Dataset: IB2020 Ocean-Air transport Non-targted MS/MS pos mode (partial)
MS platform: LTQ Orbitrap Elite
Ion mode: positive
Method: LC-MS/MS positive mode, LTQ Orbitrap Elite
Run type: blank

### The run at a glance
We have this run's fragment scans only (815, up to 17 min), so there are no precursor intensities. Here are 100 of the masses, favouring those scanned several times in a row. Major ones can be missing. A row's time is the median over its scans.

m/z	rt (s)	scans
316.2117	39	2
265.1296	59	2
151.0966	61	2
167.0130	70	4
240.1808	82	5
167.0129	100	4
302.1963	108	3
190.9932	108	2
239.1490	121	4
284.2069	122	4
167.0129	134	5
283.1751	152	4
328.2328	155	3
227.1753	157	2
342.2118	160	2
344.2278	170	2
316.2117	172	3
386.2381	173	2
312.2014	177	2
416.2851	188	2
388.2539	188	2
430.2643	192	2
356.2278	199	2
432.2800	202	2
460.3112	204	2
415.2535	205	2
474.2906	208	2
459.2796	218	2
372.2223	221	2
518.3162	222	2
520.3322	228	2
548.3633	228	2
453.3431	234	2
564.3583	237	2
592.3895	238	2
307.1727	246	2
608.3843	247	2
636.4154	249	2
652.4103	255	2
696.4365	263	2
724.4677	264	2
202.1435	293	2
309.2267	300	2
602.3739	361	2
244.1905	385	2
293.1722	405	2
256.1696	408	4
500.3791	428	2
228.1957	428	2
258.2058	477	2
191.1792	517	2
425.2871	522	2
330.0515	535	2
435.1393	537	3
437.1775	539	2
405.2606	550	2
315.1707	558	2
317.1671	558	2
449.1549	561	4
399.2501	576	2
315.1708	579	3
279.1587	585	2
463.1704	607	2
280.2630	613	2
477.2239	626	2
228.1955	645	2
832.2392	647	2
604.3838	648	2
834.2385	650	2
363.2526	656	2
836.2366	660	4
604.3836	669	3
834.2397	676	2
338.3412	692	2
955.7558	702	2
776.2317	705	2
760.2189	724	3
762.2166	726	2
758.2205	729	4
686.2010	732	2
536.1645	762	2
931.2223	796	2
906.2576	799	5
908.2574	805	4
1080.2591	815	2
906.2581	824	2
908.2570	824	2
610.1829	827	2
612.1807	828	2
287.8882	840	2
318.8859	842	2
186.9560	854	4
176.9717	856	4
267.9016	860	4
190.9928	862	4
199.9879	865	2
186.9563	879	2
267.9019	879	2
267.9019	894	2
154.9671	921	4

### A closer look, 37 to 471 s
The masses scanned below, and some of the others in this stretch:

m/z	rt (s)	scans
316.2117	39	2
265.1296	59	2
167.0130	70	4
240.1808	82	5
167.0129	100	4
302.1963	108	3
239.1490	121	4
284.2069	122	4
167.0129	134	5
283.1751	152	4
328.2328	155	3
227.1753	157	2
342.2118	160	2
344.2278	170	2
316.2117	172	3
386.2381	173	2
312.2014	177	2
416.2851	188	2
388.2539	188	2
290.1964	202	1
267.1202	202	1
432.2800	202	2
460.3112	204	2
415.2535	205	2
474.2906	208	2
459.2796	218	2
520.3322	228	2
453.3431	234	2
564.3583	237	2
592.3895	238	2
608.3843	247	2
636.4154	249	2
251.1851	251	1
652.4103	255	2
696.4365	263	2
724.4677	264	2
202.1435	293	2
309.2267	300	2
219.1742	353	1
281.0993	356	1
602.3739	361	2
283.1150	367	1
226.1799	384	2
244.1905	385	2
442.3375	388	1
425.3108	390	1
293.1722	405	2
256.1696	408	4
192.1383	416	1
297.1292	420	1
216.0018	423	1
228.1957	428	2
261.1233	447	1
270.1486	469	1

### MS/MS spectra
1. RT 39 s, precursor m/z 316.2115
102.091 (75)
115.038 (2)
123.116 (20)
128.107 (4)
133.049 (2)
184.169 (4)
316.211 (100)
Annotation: C16H30NO5+; most likely C16H29NO5 as [M+H]+. No structure assigned. (p = 0.91). Class: Fatty Acyls.
Assigned peaks:
  m/z 316.211 C16H30NO5+ (precursor)
  m/z 184.169 C11H22NO+
  m/z 128.107 C7H14NO+
  m/z 123.116 C9H15+
  m/z 102.091 C5H12NO+
Structure candidates for C16H29NO5 [M+H]+, most likely first:
  0.06 COC(=O)CCC(=O)OCCN1C(C)(C)CC(O)CC1(C)C
  0.03 CC1(C)CC(OC(=O)CCCC(=O)O)CC(C)(C)N1CCO (in silico)
  0.03 COC(=O)CCC(=O)OC1CC(C)(C)N(CCO)C(C)(C)C1 (in silico)
  0.88 something else

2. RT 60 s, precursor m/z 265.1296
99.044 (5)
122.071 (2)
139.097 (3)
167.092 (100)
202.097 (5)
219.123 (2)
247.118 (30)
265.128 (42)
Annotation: C12H17N4O3+; most likely C12H16N4O3 as [M+H]+. No structure assigned. (p = 0.74).
Assigned peaks:
  m/z 265.128 C12H17N4O3+ (precursor)
  m/z 247.118 C12H15N4O2+ (loss of H2O)
  m/z 202.097 C11H12N3O+ (loss of CH5NO2)
  m/z 167.092 C7H11N4O+ (loss of C5H6O2)
  m/z 99.044 C5H7O2+

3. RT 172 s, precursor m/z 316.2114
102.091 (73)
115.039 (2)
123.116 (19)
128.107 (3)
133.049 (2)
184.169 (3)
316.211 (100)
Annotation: C16H30NO5+; most likely C16H29NO5 as [M+H]+. No structure assigned. (p = 0.91).
Assigned peaks:
  m/z 316.211 C16H30NO5+ (precursor)
  m/z 184.169 C11H22NO+
  m/z 128.107 C7H14NO+
  m/z 123.116 C9H15+
  m/z 102.091 C5H12NO+
Structure candidates for C16H29NO5 [M+H]+, most likely first:
  0.09 COC(=O)CCC(=O)OCCN1C(C)(C)CC(O)CC1(C)C
  0.03 CC1(C)CC(OC(=O)CCCC(=O)O)CC(C)(C)N1CCO (in silico)
  0.03 COC(=O)CCC(=O)OC1CC(C)(C)N(CCO)C(C)(C)C1 (in silico)
  0.85 something else

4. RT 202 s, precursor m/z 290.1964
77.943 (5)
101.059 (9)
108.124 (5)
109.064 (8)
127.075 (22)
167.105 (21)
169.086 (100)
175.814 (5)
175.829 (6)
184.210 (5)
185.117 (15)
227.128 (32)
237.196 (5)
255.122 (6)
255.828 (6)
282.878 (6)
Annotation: C14H28NO5+; most likely C14H24O5 as [M+NH4]+. No structure assigned. Some main peaks are unassigned, so the spectrum may be mixed.

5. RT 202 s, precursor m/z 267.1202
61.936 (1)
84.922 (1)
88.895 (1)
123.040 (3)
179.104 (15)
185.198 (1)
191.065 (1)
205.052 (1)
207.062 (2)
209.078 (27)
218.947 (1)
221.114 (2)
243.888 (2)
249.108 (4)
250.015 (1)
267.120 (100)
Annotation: C12H20NaO5+; most likely C12H20O5 as [M+Na]+. No structure assigned. (p = 0.89).
Assigned peaks:
  m/z 267.120 C12H20NaO5+ (precursor)
  m/z 249.108 C12H18NaO4+ (loss of H2O)
  m/z 221.114 C11H18NaO3+ (loss of CH2O2)
  m/z 209.078 C9H14NaO4+ (loss of C3H6O)
  m/z 207.062 C9H12NaO4+ (loss of C3H8O)
  m/z 179.104 C9H16NaO2+ (loss of C3H4O3)
  m/z 123.040 C5H8NaO2+

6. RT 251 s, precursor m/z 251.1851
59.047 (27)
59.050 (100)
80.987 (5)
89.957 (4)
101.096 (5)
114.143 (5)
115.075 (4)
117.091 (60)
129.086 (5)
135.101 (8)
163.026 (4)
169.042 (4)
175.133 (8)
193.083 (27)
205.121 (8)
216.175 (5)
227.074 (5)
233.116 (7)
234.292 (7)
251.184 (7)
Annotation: C12H27O5+; most likely C12H26O5 as [M+H]+. No structure assigned. (p = 0.94).
Assigned peaks:
  m/z 251.184 C12H27O5+ (precursor)
  m/z 175.133 C9H19O3+ (loss of C3H8O2)
  m/z 135.101 C6H15O3+
  m/z 117.091 C6H13O2+
  m/z 115.075 C6H11O2+
  m/z 101.096 C6H13O+
  m/z 59.050 C3H7O+
Structure candidates for C12H26O5 [M+H]+, most likely first:
  0.46 Tetrapropylene glycol, CC(O)COC(C)COC(C)COC(C)CO
  0.09 CC(O)COC(C)COCC(C)OCC(C)O
  0.05 CC(O)COCC(C)OC(C)COCC(C)O
  0.40 something else

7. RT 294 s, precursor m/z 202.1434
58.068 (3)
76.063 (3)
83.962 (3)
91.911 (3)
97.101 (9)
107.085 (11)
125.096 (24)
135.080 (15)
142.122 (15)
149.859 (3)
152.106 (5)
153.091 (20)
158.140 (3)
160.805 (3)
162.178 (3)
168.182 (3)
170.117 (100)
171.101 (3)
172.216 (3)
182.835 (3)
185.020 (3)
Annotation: C10H20NO3+; most likely C10H19NO3 as [M+H]+. No structure assigned. (p = 0.96). Class: Fatty Acyls.
Assigned peaks:
  m/z 170.117 C9H16NO2+ (loss of CH4O)
  m/z 153.091 C9H13O2+
  m/z 152.106 C9H14NO+
  m/z 142.122 C8H16NO+ (loss of C2H4O2)
  m/z 135.080 C9H11O+
  m/z 125.096 C8H13O+ (loss of C2H7NO2)
  m/z 107.085 C8H11+
  m/z 97.101 C7H13+
Structure candidates for C10H19NO3 [M+H]+, most likely first:
  0.42 methyl 9-amino-9-oxononanoate, COC(=O)CCCCCCCC(N)=O
  0.03 10-amino-10-oxodecanoic acid, NC(=O)CCCCCCCCC(=O)O
  0.03 8-amino-3,6-dimethyl-8-oxooctanoic acid, CC(CCC(C)CC(=O)O)CC(N)=O
  0.52 something else

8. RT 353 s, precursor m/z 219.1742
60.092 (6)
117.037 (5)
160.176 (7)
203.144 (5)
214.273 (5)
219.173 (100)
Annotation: Best ion formula, uncertain: C15H23O+. Possibly formed in the source.

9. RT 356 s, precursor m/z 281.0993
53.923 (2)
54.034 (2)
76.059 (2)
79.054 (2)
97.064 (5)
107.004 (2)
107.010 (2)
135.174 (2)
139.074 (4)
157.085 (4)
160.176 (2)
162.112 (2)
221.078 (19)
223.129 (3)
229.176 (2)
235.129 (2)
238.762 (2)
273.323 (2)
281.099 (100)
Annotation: Composition C12H18NaO6+; not identified further. This ion alone may not settle the call. (p = 0.92).
Assigned peaks:
  m/z 281.099 C12H18NaO6+ (precursor)
  m/z 221.078 C10H14NaO4+ (loss of C2H4O2)
  m/z 157.085 C8H13O3+
  m/z 139.074 C8H11O2+
  m/z 107.010 C4H4NaO2+
  m/z 97.064 C6H9O+
  m/z 79.054 C6H7+

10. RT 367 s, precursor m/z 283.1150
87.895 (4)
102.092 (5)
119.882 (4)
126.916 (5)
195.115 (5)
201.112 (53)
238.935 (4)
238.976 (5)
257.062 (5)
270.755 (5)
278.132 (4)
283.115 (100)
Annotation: Composition C12H20NaO6+; not identified further. This ion alone may not settle the call. (p = 0.91).
Assigned peaks:
  m/z 283.115 C12H20NaO6+ (precursor)
  m/z 201.112 C10H17O4+ (loss of C2H3NaO2)

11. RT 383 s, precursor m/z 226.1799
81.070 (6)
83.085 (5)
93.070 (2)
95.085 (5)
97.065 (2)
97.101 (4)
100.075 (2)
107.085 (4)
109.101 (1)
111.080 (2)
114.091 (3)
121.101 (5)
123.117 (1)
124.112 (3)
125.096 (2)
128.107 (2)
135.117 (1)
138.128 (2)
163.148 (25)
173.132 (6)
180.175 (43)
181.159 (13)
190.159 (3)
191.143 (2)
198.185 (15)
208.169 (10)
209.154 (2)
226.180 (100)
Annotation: Composition C13H24NO2+; not identified further. (p = 1.00).
Assigned peaks:
  m/z 226.180 C13H24NO2+ (precursor)
  m/z 209.154 C13H21O2+ (loss of NH3)
  m/z 208.169 C13H22NO+ (loss of H2O)
  m/z 198.185 C12H24NO+ (loss of CO)
  m/z 191.143 C13H19O+ (loss of H2O + NH3)
  m/z 190.159 C13H20N+ (loss of 2 H2O)
  m/z 181.159 C12H21O+ (loss of CH3NO)
  m/z 180.175 C12H22N+ (loss of CH2O2)
  m/z 173.132 C13H17+ (loss of 2 H2O + NH3)
  m/z 163.148 C12H19+ (loss of CH5NO2)
  m/z 138.128 C9H16N+ (loss of C4H8O2)
  m/z 128.107 C7H14NO+ (loss of C6H10O)
  m/z 124.112 C8H14N+
  m/z 121.101 C9H13+
  m/z 114.091 C6H12NO+
  m/z 111.080 C7H11O+
  m/z 107.085 C8H11+
  m/z 100.075 C5H10NO+
  m/z 97.101 C7H13+
  m/z 95.085 C7H11+
  m/z 83.085 C6H11+
  m/z 81.070 C6H9+

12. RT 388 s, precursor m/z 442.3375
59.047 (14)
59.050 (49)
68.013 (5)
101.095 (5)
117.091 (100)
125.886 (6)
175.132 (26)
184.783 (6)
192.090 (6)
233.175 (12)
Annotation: [M+NH4]+ of C21H44O8: PPG (7), CC(O)COC(C)COC(C)COC(C)COC(C)COC(C)COC(C)CO, or an isomer much like it. (p = 0.90). Class: Organooxygen compounds.
Assigned peaks:
  m/z 175.132 C9H19O3+
  m/z 117.091 C6H13O2+
  m/z 101.095 C6H13O+
  m/z 59.050 C3H7O+
Structure candidates for C21H44O8 [M+NH4]+, most likely first:
  0.50 PPG (7), CC(O)COC(C)COC(C)COC(C)COC(C)COC(C)COC(C)CO
  0.06 CC(O)COCC(C)OCC(C)OCC(C)OCC(C)OCC(C)OCC(C)O
  0.44 something else

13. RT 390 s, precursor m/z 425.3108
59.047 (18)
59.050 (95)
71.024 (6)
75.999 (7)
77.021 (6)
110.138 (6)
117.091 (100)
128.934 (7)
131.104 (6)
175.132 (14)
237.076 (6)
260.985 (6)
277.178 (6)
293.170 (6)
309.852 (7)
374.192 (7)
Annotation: Comes out with scan 12, and the two masses fit one molecule, C21H44O8, as [M+NH4]+ there and [M+H]+ here. Best structure, with high confidence: PPG (7), CC(O)COC(C)COC(C)COC(C)COC(C)COC(C)COC(C)CO (C21H44O8, [M+H]+). (p = 0.92). Class: Organooxygen compounds. This scan alone may not settle the call.
Assigned peaks:
  m/z 175.132 C9H19O3+
  m/z 117.091 C6H13O2+
  m/z 59.050 C3H7O+
Structure candidates for C21H44O8 [M+H]+, most likely first:
  0.92 PPG (7), CC(O)COC(C)COC(C)COC(C)COC(C)COC(C)COC(C)CO
  0.08 something else

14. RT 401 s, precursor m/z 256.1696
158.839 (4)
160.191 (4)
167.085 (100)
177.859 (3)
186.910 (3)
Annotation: Composition C17H22NO+; not identified further. (p = 0.94).
Assigned peaks:
  m/z 167.085 C13H11+ (loss of C4H11NO)

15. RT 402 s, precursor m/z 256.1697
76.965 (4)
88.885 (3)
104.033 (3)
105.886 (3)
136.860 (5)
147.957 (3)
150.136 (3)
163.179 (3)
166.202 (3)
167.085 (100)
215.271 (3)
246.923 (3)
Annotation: Composition C17H22NO+; not identified further. (p = 0.92). Class: Benzene and substituted derivatives. This scan alone may not settle the call.
Assigned peaks:
  m/z 167.085 C13H11+ (loss of C4H11NO)

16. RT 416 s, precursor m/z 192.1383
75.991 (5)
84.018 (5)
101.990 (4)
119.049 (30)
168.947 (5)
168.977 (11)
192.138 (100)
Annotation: Best ion formula, uncertain: C12H18NO+.

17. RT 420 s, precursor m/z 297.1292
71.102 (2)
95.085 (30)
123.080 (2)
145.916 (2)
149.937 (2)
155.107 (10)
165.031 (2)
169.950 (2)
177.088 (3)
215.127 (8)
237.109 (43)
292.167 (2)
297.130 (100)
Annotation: C13H22NaO6+; most likely C13H22O6 as [M+Na]+. No structure assigned. (p = 0.99). Class: Carboxylic acids and derivatives.
Assigned peaks:
  m/z 297.130 C13H22NaO6+ (precursor)
  m/z 237.109 C11H18NaO4+ (loss of C2H4O2)
  m/z 215.127 C11H19O4+ (loss of C2H3NaO2)
  m/z 177.088 C9H14NaO2+
  m/z 155.107 C9H15O2+
  m/z 123.080 C8H11O+
  m/z 95.085 C7H11+
Structure candidates for C13H22O6 [M+Na]+, most likely first:
  0.04 4,7-diacetyloxyheptyl acetate, CC(=O)OCCCC(CCCOC(C)=O)OC(C)=O
  0.04 2,2-bis(acetyloxymethyl)pentyl acetate, CCCC(COC(C)=O)(COC(C)=O)COC(C)=O
  0.04 (3,5-diacetyloxy-2,4-dimethylpentyl) acetate, CC(=O)OCC(C)C(OC(C)=O)C(C)COC(C)=O
  0.03 CCCCC(OC(C)=O)C(COC(C)=O)OC(C)=O (in silico)
  0.85 something else

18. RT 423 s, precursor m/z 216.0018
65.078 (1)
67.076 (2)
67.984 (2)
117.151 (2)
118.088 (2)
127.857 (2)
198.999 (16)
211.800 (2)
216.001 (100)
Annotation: Best ion formula, uncertain: C8H11BrNO+. This scan alone may not settle the call. (p = 0.72).
Assigned peaks:
  m/z 216.001 C8H11BrNO+ (precursor)
  m/z 198.999 C8H10BrN+•
Structure candidates for C8H10BrNO [M+H]+, most likely first:
  0.09 N-(4-bromo-3,5-dimethylphenyl)hydroxylamine, Cc1cc(NO)cc(C)c1Br
  0.03 4-bromo-2,3,5-trimethyl-1-oxidopyridin-1-ium, Cc1c[n+]([O-])c(C)c(C)c1Br
  0.88 something else

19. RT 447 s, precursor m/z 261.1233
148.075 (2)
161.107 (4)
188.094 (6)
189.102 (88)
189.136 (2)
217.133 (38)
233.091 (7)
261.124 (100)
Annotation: C14H17N2O3+; most likely C14H16N2O3 as [M+H]+. No structure assigned. (p = 0.94). Class: Azoles.
Assigned peaks:
  m/z 261.124 C14H17N2O3+ (precursor)
  m/z 233.091 C12H13N2O3+ (loss of C2H4)
  m/z 217.133 C13H17N2O+ (loss of CO2)
  m/z 189.102 C11H13N2O+ (loss of C3H4O2)
  m/z 161.107 C10H13N2+

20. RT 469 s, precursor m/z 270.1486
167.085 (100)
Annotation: Best ion formula, uncertain: C17H20NO2+. (p = 0.89).
Assigned peaks:
  m/z 167.085 C13H11+

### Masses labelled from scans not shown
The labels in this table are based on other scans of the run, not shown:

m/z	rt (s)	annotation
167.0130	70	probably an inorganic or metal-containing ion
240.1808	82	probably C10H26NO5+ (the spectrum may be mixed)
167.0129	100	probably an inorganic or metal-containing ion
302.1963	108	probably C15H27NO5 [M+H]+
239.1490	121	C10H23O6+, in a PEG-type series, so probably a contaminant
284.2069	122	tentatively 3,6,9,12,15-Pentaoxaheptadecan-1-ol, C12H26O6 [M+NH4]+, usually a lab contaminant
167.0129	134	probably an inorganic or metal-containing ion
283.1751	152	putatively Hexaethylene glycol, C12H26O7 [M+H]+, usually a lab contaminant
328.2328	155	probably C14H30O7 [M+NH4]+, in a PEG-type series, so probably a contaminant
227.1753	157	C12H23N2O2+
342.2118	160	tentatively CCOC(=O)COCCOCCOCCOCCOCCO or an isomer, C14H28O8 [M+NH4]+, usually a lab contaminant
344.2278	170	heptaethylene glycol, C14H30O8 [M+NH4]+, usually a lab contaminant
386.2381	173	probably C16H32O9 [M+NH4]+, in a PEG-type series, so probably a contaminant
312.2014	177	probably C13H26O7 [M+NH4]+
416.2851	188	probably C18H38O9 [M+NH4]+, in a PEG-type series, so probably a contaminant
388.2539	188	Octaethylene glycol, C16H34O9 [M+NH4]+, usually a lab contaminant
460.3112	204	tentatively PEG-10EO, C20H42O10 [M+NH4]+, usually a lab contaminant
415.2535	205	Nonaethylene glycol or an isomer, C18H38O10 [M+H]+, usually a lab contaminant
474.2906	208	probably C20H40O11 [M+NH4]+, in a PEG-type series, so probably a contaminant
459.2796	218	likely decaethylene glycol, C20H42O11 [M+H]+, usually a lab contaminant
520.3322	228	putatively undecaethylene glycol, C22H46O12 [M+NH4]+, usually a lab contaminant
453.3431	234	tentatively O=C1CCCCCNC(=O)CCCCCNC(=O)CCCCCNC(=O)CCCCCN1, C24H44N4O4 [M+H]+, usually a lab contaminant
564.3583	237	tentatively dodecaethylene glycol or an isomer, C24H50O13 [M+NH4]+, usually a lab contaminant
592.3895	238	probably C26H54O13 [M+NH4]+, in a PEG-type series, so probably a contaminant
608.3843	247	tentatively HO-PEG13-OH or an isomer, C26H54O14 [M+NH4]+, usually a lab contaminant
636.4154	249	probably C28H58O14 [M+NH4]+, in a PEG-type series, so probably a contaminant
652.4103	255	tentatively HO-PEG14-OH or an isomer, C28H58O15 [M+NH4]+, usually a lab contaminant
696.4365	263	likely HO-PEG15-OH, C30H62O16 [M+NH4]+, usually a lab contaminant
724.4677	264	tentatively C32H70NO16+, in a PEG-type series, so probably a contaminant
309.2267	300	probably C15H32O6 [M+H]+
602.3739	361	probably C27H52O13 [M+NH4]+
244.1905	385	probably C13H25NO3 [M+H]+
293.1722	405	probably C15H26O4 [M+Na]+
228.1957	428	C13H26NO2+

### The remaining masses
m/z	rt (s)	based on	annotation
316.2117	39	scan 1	probably C16H29NO5 [M+H]+
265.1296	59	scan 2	probably C12H16N4O3 [M+H]+
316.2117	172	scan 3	probably C16H29NO5 [M+H]+
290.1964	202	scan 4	probably C14H24O5 [M+NH4]+ (the spectrum may be mixed)
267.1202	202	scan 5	probably C12H20O5 [M+Na]+
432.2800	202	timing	probably [M+NH4]+ of the molecule that gives 415.2535 (Nonaethylene glycol or an isomer), usually a lab contaminant
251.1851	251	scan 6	probably C12H26O5 [M+H]+
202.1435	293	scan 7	probably C10H19NO3 [M+H]+
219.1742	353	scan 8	tentatively C15H23O+
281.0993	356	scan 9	probably C12H18NaO6+
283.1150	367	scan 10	probably C12H20NaO6+
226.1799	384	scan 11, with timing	probably [M+H-H2O]+ of the molecule that gives 244.1905 (C13H25NO3)
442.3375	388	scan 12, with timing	probably [M+NH4]+ of the molecule that gives 425.3108 (likely PPG (7)), usually a lab contaminant
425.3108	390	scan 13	likely PPG (7), C21H44O8 [M+H]+, usually a lab contaminant
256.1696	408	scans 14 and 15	C17H22NO+
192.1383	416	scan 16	tentatively C12H18NO+
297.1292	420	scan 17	probably C13H22O6 [M+Na]+
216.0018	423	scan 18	tentatively C8H11BrNO+
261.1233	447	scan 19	probably C14H16N2O3 [M+H]+
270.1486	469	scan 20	tentatively C17H20NO2+

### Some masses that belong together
- At 205 s, 2 masses probably come from one molecule, Nonaethylene glycol or an isomer (C18H38O10), usually a lab contaminant: 415.2535 [M+H]+ and 432.2800 [M+NH4]+.
- At 385 s, 2 masses probably come from one molecule, C13H25NO3: 244.1905 [M+H]+ and 226.1799 [M+H-H2O]+.
- At 390 s, 2 masses probably come from one molecule, likely PPG (7) (C21H44O8), usually a lab contaminant: 425.3108 [M+H]+ and 442.3375 [M+NH4]+.